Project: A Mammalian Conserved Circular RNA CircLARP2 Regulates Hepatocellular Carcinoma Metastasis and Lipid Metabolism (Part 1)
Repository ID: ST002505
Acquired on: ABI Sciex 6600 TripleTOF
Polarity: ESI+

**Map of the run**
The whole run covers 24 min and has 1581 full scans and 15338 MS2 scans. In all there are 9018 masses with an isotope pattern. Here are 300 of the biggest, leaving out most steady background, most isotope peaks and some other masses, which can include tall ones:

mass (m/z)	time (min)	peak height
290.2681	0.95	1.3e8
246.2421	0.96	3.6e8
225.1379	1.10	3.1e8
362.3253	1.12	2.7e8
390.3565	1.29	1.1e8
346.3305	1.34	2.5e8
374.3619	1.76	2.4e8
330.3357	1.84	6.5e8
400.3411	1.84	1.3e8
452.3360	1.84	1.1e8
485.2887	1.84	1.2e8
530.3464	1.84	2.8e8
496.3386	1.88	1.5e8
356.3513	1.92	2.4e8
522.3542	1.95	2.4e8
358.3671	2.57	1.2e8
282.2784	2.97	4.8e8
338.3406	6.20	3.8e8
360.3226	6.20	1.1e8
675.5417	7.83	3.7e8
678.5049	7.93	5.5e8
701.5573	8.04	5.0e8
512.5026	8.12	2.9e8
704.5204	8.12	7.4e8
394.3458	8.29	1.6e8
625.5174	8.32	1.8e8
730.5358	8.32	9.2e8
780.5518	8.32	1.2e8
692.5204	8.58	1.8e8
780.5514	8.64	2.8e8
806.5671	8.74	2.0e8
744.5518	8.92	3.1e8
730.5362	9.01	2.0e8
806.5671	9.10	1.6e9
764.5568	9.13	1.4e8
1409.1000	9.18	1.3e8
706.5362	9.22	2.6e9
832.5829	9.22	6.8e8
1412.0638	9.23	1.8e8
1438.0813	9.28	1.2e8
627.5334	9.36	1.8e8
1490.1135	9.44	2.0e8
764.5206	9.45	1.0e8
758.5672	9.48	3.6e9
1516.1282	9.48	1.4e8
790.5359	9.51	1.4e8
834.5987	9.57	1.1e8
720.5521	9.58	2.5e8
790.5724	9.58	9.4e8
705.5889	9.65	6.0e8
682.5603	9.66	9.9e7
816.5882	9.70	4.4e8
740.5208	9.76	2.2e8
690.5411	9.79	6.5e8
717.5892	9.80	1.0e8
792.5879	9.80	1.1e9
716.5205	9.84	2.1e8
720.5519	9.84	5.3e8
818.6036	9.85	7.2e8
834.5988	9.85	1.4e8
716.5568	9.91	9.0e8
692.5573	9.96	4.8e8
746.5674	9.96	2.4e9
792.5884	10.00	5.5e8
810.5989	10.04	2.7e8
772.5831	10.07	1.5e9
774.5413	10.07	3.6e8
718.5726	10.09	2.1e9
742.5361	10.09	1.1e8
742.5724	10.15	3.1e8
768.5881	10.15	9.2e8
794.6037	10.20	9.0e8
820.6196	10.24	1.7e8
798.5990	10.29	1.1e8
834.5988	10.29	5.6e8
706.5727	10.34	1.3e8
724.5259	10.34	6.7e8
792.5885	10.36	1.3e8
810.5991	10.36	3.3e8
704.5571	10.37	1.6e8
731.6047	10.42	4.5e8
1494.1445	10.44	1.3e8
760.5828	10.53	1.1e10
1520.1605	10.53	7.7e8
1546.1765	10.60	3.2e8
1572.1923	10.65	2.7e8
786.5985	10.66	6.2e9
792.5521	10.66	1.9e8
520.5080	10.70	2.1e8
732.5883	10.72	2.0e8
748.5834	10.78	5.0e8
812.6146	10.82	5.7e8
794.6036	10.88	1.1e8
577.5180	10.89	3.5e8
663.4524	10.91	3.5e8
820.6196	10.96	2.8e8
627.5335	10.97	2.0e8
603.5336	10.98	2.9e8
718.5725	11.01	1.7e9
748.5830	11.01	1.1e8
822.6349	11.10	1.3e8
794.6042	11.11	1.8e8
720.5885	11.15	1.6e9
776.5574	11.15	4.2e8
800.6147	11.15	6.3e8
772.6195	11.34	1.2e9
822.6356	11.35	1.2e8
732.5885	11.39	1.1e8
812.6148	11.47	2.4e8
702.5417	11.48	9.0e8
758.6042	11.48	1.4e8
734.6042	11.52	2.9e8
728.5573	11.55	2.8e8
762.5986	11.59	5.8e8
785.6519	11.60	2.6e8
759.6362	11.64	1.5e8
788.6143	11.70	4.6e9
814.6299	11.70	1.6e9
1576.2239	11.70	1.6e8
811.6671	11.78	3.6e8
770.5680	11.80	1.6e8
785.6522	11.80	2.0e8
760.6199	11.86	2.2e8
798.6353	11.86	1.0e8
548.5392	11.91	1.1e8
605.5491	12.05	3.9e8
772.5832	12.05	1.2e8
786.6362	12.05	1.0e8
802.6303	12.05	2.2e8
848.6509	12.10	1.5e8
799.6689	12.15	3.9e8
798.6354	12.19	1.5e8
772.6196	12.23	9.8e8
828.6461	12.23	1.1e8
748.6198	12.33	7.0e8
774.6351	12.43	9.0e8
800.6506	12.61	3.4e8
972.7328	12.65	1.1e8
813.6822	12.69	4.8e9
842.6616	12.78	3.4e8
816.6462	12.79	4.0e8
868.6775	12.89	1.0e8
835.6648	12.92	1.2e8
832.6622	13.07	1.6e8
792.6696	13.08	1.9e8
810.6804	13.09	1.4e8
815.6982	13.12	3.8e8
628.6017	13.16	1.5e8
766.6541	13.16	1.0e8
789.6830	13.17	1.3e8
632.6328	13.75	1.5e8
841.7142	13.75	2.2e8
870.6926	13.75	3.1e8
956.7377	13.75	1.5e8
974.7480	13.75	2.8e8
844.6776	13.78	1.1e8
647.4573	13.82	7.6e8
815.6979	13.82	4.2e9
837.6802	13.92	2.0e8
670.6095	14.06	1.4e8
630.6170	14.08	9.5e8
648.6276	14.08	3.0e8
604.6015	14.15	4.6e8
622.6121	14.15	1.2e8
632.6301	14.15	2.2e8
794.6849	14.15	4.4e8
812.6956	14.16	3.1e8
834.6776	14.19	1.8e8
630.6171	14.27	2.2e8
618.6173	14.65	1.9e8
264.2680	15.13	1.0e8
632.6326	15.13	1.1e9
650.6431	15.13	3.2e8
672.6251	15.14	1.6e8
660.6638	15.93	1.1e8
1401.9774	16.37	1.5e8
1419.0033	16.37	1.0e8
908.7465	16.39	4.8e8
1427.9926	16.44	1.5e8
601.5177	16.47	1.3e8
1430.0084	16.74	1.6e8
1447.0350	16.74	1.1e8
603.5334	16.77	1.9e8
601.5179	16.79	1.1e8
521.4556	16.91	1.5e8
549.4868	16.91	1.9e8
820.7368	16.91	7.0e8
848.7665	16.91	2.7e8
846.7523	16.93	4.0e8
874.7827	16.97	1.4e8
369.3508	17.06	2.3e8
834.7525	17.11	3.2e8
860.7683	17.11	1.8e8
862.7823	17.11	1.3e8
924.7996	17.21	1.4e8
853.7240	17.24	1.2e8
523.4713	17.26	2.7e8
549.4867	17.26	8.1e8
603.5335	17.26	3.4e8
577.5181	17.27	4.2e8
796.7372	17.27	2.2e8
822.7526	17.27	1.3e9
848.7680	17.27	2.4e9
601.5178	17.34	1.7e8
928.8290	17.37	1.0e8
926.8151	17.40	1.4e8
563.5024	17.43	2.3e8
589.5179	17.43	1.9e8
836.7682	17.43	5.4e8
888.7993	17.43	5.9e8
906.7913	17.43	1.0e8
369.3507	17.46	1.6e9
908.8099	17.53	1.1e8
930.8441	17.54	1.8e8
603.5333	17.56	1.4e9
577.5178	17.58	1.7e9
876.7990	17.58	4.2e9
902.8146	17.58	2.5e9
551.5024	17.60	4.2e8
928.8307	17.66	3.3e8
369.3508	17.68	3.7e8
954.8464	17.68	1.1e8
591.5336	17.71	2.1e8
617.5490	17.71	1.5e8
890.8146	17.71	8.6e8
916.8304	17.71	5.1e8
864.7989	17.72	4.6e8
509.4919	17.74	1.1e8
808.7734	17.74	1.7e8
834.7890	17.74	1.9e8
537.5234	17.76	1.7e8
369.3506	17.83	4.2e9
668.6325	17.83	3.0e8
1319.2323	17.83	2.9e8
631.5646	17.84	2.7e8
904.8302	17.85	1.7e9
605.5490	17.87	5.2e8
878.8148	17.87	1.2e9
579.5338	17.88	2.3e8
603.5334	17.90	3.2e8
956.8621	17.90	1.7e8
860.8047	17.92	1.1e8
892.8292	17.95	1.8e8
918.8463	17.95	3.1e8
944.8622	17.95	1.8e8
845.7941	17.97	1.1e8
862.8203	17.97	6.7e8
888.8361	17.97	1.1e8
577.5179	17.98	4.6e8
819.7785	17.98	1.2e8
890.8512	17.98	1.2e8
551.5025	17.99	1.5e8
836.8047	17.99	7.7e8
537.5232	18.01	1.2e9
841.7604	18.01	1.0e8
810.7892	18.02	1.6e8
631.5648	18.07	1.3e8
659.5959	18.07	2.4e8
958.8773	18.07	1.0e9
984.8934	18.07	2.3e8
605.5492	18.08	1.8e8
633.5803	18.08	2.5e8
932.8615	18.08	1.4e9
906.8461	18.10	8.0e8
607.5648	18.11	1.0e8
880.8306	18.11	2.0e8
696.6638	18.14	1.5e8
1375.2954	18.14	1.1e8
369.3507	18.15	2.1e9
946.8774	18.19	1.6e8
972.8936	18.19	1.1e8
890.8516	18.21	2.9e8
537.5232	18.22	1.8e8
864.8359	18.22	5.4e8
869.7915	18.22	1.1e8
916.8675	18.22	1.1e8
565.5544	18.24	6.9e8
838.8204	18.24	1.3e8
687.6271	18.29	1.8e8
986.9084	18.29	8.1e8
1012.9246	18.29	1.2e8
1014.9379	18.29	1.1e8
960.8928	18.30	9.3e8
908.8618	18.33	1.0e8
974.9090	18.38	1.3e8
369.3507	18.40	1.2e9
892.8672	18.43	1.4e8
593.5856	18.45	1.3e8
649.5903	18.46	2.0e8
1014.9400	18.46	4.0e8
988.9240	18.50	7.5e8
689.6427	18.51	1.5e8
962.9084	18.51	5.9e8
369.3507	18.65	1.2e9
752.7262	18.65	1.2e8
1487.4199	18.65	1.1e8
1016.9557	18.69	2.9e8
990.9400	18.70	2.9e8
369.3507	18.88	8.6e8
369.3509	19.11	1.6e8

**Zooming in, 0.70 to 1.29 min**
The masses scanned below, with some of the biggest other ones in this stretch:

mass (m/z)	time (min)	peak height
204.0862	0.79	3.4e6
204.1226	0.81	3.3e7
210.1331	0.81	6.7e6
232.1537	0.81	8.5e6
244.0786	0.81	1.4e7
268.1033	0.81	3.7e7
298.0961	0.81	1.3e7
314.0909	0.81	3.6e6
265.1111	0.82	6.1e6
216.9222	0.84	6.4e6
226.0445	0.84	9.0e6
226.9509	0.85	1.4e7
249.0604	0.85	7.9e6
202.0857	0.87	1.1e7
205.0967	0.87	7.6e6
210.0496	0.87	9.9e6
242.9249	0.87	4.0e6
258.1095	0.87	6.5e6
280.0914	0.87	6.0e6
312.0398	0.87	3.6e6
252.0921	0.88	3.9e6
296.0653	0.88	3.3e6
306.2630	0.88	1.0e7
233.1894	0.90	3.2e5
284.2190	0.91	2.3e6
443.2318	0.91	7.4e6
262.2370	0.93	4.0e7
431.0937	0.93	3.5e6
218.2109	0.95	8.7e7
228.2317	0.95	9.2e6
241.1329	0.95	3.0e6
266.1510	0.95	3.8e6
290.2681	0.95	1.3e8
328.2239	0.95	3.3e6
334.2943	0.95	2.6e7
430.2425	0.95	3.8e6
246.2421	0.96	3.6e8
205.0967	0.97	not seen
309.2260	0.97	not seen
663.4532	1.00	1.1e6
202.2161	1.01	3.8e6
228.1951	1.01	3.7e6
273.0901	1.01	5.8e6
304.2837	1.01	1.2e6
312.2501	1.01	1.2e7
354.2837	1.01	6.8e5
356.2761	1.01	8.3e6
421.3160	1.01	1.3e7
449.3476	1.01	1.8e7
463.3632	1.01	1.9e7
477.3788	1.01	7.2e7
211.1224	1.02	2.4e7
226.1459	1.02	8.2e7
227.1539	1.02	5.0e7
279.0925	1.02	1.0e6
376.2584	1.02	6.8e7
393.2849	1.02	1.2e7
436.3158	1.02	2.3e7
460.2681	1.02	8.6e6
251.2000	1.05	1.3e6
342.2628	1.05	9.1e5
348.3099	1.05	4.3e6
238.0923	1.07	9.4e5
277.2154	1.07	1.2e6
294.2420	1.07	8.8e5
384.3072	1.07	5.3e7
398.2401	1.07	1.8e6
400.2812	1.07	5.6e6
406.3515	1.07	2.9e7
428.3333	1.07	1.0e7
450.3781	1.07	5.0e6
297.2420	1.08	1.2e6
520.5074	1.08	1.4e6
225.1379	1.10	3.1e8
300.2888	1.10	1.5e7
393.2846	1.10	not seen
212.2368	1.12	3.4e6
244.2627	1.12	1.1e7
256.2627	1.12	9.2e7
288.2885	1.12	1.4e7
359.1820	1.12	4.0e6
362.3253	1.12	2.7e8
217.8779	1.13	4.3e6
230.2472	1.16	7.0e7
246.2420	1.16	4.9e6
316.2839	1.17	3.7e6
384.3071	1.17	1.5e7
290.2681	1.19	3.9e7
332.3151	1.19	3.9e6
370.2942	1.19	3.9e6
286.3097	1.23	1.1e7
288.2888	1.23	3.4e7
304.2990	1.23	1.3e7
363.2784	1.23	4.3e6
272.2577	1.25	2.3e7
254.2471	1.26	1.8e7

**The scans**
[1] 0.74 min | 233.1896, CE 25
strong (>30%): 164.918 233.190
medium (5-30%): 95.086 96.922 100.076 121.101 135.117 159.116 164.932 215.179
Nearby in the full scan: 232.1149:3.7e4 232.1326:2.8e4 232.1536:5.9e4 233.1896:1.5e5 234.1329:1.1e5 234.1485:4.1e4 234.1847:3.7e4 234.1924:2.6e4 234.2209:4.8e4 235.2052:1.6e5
Neutral losses: H2O to 215.179. Composition C16H25O+; not identified further. Confidence 1.00.

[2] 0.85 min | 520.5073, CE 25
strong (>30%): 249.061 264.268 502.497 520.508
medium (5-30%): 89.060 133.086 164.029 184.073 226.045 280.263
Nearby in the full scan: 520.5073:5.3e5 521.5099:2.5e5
[M+H-H2O]+ of Cer 18:1;O2/16:0, C34H67NO3 (rule-based lipid annotation).

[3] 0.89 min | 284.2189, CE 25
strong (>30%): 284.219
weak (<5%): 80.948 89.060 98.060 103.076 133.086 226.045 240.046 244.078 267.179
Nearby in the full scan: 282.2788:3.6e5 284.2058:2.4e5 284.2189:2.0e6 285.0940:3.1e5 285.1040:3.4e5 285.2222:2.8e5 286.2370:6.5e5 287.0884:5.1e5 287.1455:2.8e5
Composition C14H31NNaO3+; not identified further. Another ion of the same compound would help confirm this.

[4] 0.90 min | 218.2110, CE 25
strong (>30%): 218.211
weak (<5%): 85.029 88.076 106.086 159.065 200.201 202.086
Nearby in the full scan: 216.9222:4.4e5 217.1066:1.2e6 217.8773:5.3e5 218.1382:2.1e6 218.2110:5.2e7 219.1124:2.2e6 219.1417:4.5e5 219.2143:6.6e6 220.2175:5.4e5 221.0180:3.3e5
Assigned product ions: 200.201 C12H26NO+, 106.086 C4H12NO2+, 88.076 C4H10NO+. Composition C12H28NO2+; not identified further. Confidence 0.95.

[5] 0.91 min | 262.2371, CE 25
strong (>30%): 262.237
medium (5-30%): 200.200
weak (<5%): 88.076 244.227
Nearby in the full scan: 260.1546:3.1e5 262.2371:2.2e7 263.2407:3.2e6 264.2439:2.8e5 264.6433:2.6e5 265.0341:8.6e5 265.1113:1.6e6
Fragment formulas: 244.227 C14H30NO2+, 200.200 C12H26NO+. Likely formula C14H31NO3 ([M+H]+, ion C14H32NO3+). Confidence 0.99. Class: Organonitrogen compounds.
Structure candidates for C14H31NO3 [M+H]+, most likely first: 2-[2-(2-hydroxyethoxy)ethyl-octylamino]ethanol, CCCCCCCCN(CCO)CCOCCO 0.49; something else 0.51

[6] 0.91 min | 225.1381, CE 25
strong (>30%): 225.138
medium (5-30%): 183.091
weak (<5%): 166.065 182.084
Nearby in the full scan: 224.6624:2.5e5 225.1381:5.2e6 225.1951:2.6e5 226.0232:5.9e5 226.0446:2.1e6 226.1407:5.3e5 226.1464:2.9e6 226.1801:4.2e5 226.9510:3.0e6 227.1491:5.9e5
Peaks explained: 183.091 C12H11N2+, 166.065 C12H8N+. Likely formula C15H16N2 ([M+H]+, ion C15H17N2+). Confidence 0.99.

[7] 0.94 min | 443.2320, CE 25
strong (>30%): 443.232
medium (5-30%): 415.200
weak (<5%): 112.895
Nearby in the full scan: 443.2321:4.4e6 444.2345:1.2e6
Best ion formula, uncertain: C28H31N2O3+. A better scan would help confirm this.

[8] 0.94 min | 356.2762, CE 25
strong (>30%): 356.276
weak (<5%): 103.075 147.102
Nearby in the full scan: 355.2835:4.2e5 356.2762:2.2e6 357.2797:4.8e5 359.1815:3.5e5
Likely formula C18H39NO4 ([M+Na]+, ion C18H39NNaO4+). Another ion of the same compound would help confirm this. Confidence 0.88.

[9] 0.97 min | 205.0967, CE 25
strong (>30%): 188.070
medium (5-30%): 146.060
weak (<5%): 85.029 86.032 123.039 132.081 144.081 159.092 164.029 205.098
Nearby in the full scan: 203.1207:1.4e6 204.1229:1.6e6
Peaks explained: 188.070 C11H10NO2+, 159.092 C10H11N2+, 146.060 C9H8NO+. C11H12N2O2, seen as [M+H]+. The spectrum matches Tryptophan, NC(Cc1c[nH]c2ccccc12)C(=O)O (MSI level 2). Alternative with the same formula: O=C(O)CNCc1c[nH]c2ccccc12. Class: Organoheterocyclic compounds / Indoles and derivatives.

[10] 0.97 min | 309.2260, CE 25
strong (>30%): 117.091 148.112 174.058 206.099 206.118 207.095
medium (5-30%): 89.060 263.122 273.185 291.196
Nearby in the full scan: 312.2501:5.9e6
Fragments with one fitting formula: 117.091 C6H13O2+, 89.060 C4H9O2+. No confident formula. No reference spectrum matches.

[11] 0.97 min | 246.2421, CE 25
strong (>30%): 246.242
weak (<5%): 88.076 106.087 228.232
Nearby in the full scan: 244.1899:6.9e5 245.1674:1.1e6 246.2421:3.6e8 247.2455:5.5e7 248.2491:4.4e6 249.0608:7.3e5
Composition C14H32NO2+; not identified further. Confidence 1.00. Class: Fatty Acyls.

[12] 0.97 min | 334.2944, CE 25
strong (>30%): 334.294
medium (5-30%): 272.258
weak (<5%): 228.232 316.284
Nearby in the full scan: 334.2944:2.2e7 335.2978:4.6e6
Fragment formulas: 272.258 C16H34NO2+, 228.232 C14H30NO+. Likely formula C18H39NO4 ([M+H]+, ion C18H40NO4+). Confidence 0.94.
Structure candidates for C18H39NO4 [M+H]+, most likely first: 2-[2-[decyl-[2-(2-hydroxyethoxy)ethyl]amino]ethoxy]ethanol, CCCCCCCCCCN(CCOCCO)CCOCCO 0.45; OCCCCCCCCCCCCN(CCO)CCOCCO (in silico) 0.05; something else 0.50

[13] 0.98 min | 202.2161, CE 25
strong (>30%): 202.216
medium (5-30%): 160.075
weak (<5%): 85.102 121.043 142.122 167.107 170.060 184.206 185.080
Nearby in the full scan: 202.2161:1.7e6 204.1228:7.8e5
Neutral losses: H2O to 184.206. No confident formula. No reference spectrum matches.

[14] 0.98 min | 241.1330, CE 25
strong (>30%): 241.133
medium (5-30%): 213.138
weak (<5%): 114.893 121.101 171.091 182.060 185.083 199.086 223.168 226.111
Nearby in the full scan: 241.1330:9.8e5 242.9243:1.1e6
Assigned ions: 213.138 C14H17N2+, 199.086 C12H11N2O+. Composition C15H17N2O+; not identified further. Confidence 0.96.

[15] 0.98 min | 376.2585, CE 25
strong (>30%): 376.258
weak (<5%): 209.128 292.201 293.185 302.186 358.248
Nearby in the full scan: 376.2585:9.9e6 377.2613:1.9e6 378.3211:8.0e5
Fragments: 358.248 C21H32N3O2+, 302.186 C17H24N3O2+, 293.185 C16H25N2O3+, 209.128 C11H17N2O2+. Composition C21H34N3O3+; not identified further. Confidence 0.93. Class: Benzene and substituted derivatives.

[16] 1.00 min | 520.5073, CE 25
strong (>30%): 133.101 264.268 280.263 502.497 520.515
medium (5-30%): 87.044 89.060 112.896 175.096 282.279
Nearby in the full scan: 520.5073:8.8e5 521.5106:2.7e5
Fragment formulas: 502.497 C34H64NO+, 264.268 C18H34N+, 133.101 C10H13+. [M+H-H2O]+ of Cer 18:1;O2/16:0, C34H67NO3 (rule-based lipid annotation).

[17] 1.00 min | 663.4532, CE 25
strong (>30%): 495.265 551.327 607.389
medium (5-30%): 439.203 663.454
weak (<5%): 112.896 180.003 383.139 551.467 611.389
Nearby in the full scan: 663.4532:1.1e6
Fragments: 551.327 C34H48O4P+, 495.265 C30H40O4P+, 439.203 C26H32O4P+. [M+H]+, C42H63O4P, CC(C)(C)c1ccc(OP(=O)(Oc2ccc(C(C)(C)C)cc2C(C)(C)C)Oc2ccc(C(C)(C)C)cc2C(C)(C)C)c(C(C)(C)C)c1, Tris(2,4-di-tert-butylphenyl)phosphate [level 2]

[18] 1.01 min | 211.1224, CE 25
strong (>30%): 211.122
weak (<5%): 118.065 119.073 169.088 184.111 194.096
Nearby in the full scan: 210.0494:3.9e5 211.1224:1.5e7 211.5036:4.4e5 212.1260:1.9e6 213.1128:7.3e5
Assigned ions: 194.096 C14H12N+, 184.111 C13H14N+, 118.065 C8H8N+. Composition C14H15N2+; not identified further. Confidence 0.99.

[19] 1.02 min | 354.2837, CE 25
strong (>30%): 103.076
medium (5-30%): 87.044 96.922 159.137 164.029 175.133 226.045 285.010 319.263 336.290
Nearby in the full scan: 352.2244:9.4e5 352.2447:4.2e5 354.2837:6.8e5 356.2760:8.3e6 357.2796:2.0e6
Fragments with one fitting formula: 103.076 C5H11O2+, 87.044 C4H7O2+. No confident formula. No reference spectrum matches.

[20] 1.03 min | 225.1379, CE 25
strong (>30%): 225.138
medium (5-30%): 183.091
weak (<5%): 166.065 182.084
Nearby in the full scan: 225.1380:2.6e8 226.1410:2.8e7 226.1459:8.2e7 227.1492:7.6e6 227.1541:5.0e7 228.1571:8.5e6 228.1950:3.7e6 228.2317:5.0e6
Likely formula C15H16N2 ([M+H]+, ion C15H17N2+). Confidence 0.99.

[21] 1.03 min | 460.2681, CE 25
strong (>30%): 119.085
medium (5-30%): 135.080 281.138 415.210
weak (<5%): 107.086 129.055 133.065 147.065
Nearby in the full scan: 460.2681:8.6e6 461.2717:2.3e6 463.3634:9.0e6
Fragments with one fitting formula: 135.080 C9H11O+, 119.085 C9H11+. No confident formula. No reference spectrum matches.

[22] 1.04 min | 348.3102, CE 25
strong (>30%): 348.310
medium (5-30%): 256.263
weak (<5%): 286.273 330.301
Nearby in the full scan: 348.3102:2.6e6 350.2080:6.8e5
Assigned ions: 330.301 C19H40NO3+, 256.263 C16H34NO+. Composition C19H42NO4+; not identified further. Confidence 0.97.
Structure candidates for C19H41NO4 [M+H]+, most likely first: CCCCCCCCCCCCN(CCO)CCOCC(O)CO (in silico) 0.13; something else 0.87

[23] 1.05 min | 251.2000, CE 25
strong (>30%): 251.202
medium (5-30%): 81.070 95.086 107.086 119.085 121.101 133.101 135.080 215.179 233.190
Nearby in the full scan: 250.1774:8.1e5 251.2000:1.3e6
Assigned product ions: 233.190 C16H25O+, 215.179 C16H23+, 121.101 C9H13+. Composition C16H27O2+; not identified further. Confidence 1.00.

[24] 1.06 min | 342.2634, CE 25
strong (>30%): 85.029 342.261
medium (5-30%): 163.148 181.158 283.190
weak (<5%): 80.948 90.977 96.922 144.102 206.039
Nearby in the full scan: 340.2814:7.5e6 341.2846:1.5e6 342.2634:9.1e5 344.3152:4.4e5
Peaks explained: 283.190 C16H27O4+, 163.148 C12H19+, 85.029 C4H5O2+. CAR 12:1, C19H35NO4, [M+H]+; acylcarnitine by its class-specific fragments.

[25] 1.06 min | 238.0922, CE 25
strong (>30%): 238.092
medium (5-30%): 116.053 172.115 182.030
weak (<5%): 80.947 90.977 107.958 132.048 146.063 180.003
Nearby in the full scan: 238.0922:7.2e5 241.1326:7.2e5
Neutral losses: C4H8 to 182.030. Best ion formula, uncertain: C9H12N5O3+. A better scan would help confirm this.

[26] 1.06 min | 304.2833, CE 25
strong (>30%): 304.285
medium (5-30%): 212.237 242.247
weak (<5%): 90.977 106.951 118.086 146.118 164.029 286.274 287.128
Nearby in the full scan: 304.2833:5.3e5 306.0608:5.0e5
Best ion formula, uncertain: C17H38NO3+. Confidence 0.83.

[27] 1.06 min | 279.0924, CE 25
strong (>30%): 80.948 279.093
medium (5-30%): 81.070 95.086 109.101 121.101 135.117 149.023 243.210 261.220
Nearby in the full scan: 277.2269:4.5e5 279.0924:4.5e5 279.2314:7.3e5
No confident formula. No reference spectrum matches. The spectrum may be mixed.

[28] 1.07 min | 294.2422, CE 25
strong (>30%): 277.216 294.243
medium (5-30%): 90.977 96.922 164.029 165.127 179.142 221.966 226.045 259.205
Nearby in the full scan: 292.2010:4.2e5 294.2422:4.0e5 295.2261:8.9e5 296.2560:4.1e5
Fragment formulas: 277.216 C18H29O2+, 179.142 C12H19O+. Composition C18H32NO2+; not identified further. Confidence 1.00.

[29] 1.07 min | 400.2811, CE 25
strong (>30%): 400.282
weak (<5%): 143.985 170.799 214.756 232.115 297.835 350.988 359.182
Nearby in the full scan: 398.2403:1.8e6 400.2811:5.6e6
Best ion formula, uncertain: C20H43KNO4+. Another ion of the same compound would help confirm this.

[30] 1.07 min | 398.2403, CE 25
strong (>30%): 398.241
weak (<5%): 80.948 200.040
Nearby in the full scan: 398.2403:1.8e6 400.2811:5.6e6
Best ion formula, uncertain: C21H33N3NaO3+. Another ion of the same compound would help confirm this.

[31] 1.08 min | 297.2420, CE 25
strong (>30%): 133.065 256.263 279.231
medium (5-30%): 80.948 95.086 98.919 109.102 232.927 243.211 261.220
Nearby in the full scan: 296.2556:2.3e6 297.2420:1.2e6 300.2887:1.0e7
Assigned ions: 279.231 C18H31O2+, 133.065 C9H9O+. Composition C18H33O3+; not identified further. Confidence 1.00.

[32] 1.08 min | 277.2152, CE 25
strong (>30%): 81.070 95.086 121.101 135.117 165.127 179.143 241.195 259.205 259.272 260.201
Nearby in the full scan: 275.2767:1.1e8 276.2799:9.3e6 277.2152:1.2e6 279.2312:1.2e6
Comes out with scan 28, whose fragments include this mass, so it may be a piece formed before the scan. From this scan alone: Peaks explained: 259.205 C18H27O+, 179.143 C12H19O+, 135.117 C10H15+. Composition C18H29O2+; not identified further. Confidence 1.00.

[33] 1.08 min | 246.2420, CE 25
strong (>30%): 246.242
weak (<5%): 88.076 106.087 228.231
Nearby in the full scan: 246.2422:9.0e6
Composition C14H32NO2+; not identified further. Confidence 1.00.

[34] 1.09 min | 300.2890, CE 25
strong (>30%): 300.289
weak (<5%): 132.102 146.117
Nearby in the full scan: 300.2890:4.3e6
Fragment formulas: 146.117 C7H16NO2+, 132.102 C6H14NO2+. Composition C18H38NO2+; not identified further. Confidence 1.00.

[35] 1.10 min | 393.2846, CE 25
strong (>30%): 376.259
Neutral losses: NH3 to 376.259. Best ion formula, uncertain: C21H37N4O3+. Another ion of the same compound would help confirm this. Confidence 0.75.

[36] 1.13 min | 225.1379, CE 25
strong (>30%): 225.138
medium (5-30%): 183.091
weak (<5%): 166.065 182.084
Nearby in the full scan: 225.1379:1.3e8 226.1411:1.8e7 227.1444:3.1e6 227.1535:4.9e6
Likely formula C15H16N2 ([M+H]+, ion C15H17N2+). Confidence 0.99.

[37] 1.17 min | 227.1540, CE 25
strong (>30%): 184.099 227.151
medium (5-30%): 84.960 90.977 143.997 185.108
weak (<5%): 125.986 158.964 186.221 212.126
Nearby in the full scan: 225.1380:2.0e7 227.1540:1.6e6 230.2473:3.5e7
Best structure, with high confidence: N-Isopropyl-N-phenyl-p-phenylenediamine, CC(C)Nc1ccc(Nc2ccccc2)cc1 (C15H18N2, [M+H]+). Confidence 0.97. Class: Organonitrogen compounds.
Structure candidates for C15H18N2 [M+H]+, most likely first: N-Isopropyl-N-phenyl-p-phenylenediamine, CC(C)Nc1ccc(Nc2ccccc2)cc1 0.97; something else 0.03

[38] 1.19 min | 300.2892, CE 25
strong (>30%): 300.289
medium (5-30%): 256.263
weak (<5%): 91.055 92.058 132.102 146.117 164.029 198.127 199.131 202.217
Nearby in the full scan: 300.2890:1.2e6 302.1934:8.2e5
Fragments: 256.263 C16H34NO+, 91.055 C7H7+. Best ion formula, uncertain: C18H38NO2+. Confidence 0.81.
Structure candidates for C18H38NO2 [M]+, most likely first: 2-(4-dodecylmorpholin-4-ium-4-yl)ethanol, CCCCCCCCCCCC[N+]1(CCO)CCOCC1 0.50; something else 0.50

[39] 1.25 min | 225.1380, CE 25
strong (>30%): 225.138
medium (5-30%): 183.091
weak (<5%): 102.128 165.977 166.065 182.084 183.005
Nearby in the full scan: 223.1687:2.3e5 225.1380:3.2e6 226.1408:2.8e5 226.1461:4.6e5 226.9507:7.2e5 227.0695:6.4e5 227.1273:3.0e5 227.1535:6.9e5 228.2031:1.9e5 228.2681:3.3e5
Fragment formulas: 183.091 C12H11N2+, 166.065 C12H8N+. Composition C15H17N2+; not identified further. Confidence 1.00.

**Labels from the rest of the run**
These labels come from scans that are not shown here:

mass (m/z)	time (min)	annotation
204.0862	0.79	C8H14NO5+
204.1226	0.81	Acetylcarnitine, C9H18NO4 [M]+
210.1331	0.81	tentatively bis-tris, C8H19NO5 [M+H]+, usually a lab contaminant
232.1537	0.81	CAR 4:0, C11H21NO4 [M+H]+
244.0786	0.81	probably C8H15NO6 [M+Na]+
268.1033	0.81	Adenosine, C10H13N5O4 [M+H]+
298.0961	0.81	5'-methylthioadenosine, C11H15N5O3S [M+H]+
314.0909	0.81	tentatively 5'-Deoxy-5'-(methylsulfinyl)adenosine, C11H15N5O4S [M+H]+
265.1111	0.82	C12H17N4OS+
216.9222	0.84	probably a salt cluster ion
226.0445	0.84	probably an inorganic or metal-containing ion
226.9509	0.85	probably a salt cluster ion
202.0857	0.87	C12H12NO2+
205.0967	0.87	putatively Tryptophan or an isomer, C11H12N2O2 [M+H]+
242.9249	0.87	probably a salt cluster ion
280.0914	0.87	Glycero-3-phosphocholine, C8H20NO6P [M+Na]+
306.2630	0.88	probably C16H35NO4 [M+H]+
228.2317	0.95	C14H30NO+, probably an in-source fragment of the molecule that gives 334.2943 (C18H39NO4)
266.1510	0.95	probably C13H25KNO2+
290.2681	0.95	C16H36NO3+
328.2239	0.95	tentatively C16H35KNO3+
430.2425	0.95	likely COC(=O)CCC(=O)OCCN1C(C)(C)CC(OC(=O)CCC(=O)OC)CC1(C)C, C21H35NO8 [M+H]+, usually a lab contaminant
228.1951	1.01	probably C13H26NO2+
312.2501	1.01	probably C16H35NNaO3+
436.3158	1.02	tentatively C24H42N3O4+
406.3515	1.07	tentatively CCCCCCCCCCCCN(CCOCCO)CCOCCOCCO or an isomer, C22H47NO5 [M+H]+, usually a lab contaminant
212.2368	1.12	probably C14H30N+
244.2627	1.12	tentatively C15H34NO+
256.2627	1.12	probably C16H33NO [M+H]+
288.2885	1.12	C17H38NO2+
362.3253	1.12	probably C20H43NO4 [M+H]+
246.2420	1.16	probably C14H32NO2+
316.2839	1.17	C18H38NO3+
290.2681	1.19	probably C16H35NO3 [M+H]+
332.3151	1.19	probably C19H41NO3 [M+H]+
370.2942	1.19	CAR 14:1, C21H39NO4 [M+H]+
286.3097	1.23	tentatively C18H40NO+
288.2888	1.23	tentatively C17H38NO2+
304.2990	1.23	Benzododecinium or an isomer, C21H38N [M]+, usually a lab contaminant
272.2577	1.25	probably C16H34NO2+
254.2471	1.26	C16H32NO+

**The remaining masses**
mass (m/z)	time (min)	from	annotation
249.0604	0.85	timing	probably [M+2Na-H]+ of the molecule that gives 205.0967 (putatively Tryptophan or an isomer)
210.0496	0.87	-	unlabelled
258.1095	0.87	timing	probably [M+H]+ of the molecule that gives 280.0914 (Glycero-3-phosphocholine)
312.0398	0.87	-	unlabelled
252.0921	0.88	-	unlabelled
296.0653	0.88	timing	probably [M+K]+ of the molecule that gives 280.0914 (Glycero-3-phosphocholine)
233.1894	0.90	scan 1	C16H25O+
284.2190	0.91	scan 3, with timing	probably [M+Na]+ of the molecule that gives 262.2370 (C14H31NO3)
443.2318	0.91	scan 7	tentatively C28H31N2O3+
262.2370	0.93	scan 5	probably C14H31NO3 [M+H]+
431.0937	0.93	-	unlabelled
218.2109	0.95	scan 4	C12H28NO2+
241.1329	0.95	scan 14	C15H17N2O+
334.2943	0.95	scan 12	probably C18H39NO4 [M+H]+
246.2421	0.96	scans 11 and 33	C14H32NO2+
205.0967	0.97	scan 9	putatively Tryptophan or an isomer, C11H12N2O2 [M+H]+ (not in the survey scan, so doubtful)
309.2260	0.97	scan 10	unlabelled
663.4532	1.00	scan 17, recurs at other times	putatively Tris(2,4-di-tert-butylphenyl)phosphate, C42H63O4P [M+H]+, usually a lab contaminant (perhaps background, or a peak's tail)
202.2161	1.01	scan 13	unlabelled
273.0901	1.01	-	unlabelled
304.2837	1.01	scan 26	tentatively C17H38NO3+
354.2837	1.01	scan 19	unlabelled
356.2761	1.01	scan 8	probably C18H39NO4 [M+Na]+
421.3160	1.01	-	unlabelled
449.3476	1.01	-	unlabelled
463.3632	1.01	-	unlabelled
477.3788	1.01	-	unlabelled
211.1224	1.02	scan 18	C14H15N2+
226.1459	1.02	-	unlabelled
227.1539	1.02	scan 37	N-Isopropyl-N-phenyl-p-phenylenediamine, C15H18N2 [M+H]+, usually a lab contaminant
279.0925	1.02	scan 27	unlabelled
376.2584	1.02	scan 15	C21H34N3O3+
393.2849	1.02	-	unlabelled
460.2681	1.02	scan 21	unlabelled
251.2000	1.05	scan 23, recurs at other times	C16H27O2+ (perhaps background, or a peak's tail)
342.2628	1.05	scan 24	CAR 12:1, C19H35NO4 [M+H]+
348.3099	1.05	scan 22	C19H42NO4+
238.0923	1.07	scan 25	tentatively C9H12N5O3+
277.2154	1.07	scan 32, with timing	C18H29O2+, probably an in-source fragment of the molecule that gives 294.2420 (C18H32NO2+)
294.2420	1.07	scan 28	C18H32NO2+
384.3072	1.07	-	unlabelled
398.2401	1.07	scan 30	tentatively C21H33N3NaO3+
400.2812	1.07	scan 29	tentatively C20H43KNO4+
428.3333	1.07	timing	probably [M+Na]+ of the molecule that gives 406.3515 (tentatively CCCCCCCCCCCCN(CCOCCO)CCOCCOCCO or an isomer), usually a lab contaminant
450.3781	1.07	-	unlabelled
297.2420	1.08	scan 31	C18H33O3+
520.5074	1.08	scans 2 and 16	Cer 18:1;O2/16:0, C34H67NO3 [M+H-H2O]+
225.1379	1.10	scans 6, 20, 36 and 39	probably C15H16N2 [M+H]+
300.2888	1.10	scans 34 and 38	C18H38NO2+
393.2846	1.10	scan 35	tentatively C21H37N4O3+ (not in the survey scan, so doubtful)
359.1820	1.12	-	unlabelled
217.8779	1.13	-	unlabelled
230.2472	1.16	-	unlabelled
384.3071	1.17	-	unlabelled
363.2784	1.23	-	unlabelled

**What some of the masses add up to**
- At 0.87 min, 2 masses probably come from one molecule, putatively Tryptophan or an isomer (C11H12N2O2): 205.0967 [M+H]+ and 249.0604 [M+2Na-H]+.
- At 0.87 min, 3 masses probably come from one molecule, Glycero-3-phosphocholine (C8H20NO6P): 280.0914 [M+Na]+, 258.1095 [M+H]+ and 296.0653 [M+K]+.
- At 0.93 min, 2 masses probably come from one molecule, C14H31NO3: 262.2370 [M+H]+ and 284.2190 [M+Na]+.
- At 0.95 min, 2 masses probably come from one molecule, C18H39NO4: 334.2943 [M+H]+ and 228.2317 fragment.
- At 1.07 min, 2 masses probably come from one molecule, tentatively CCCCCCCCCCCCN(CCOCCO)CCOCCOCCO or an isomer (C22H47NO5), usually a lab contaminant: 406.3515 [M+H]+ and 428.3333 [M+Na]+.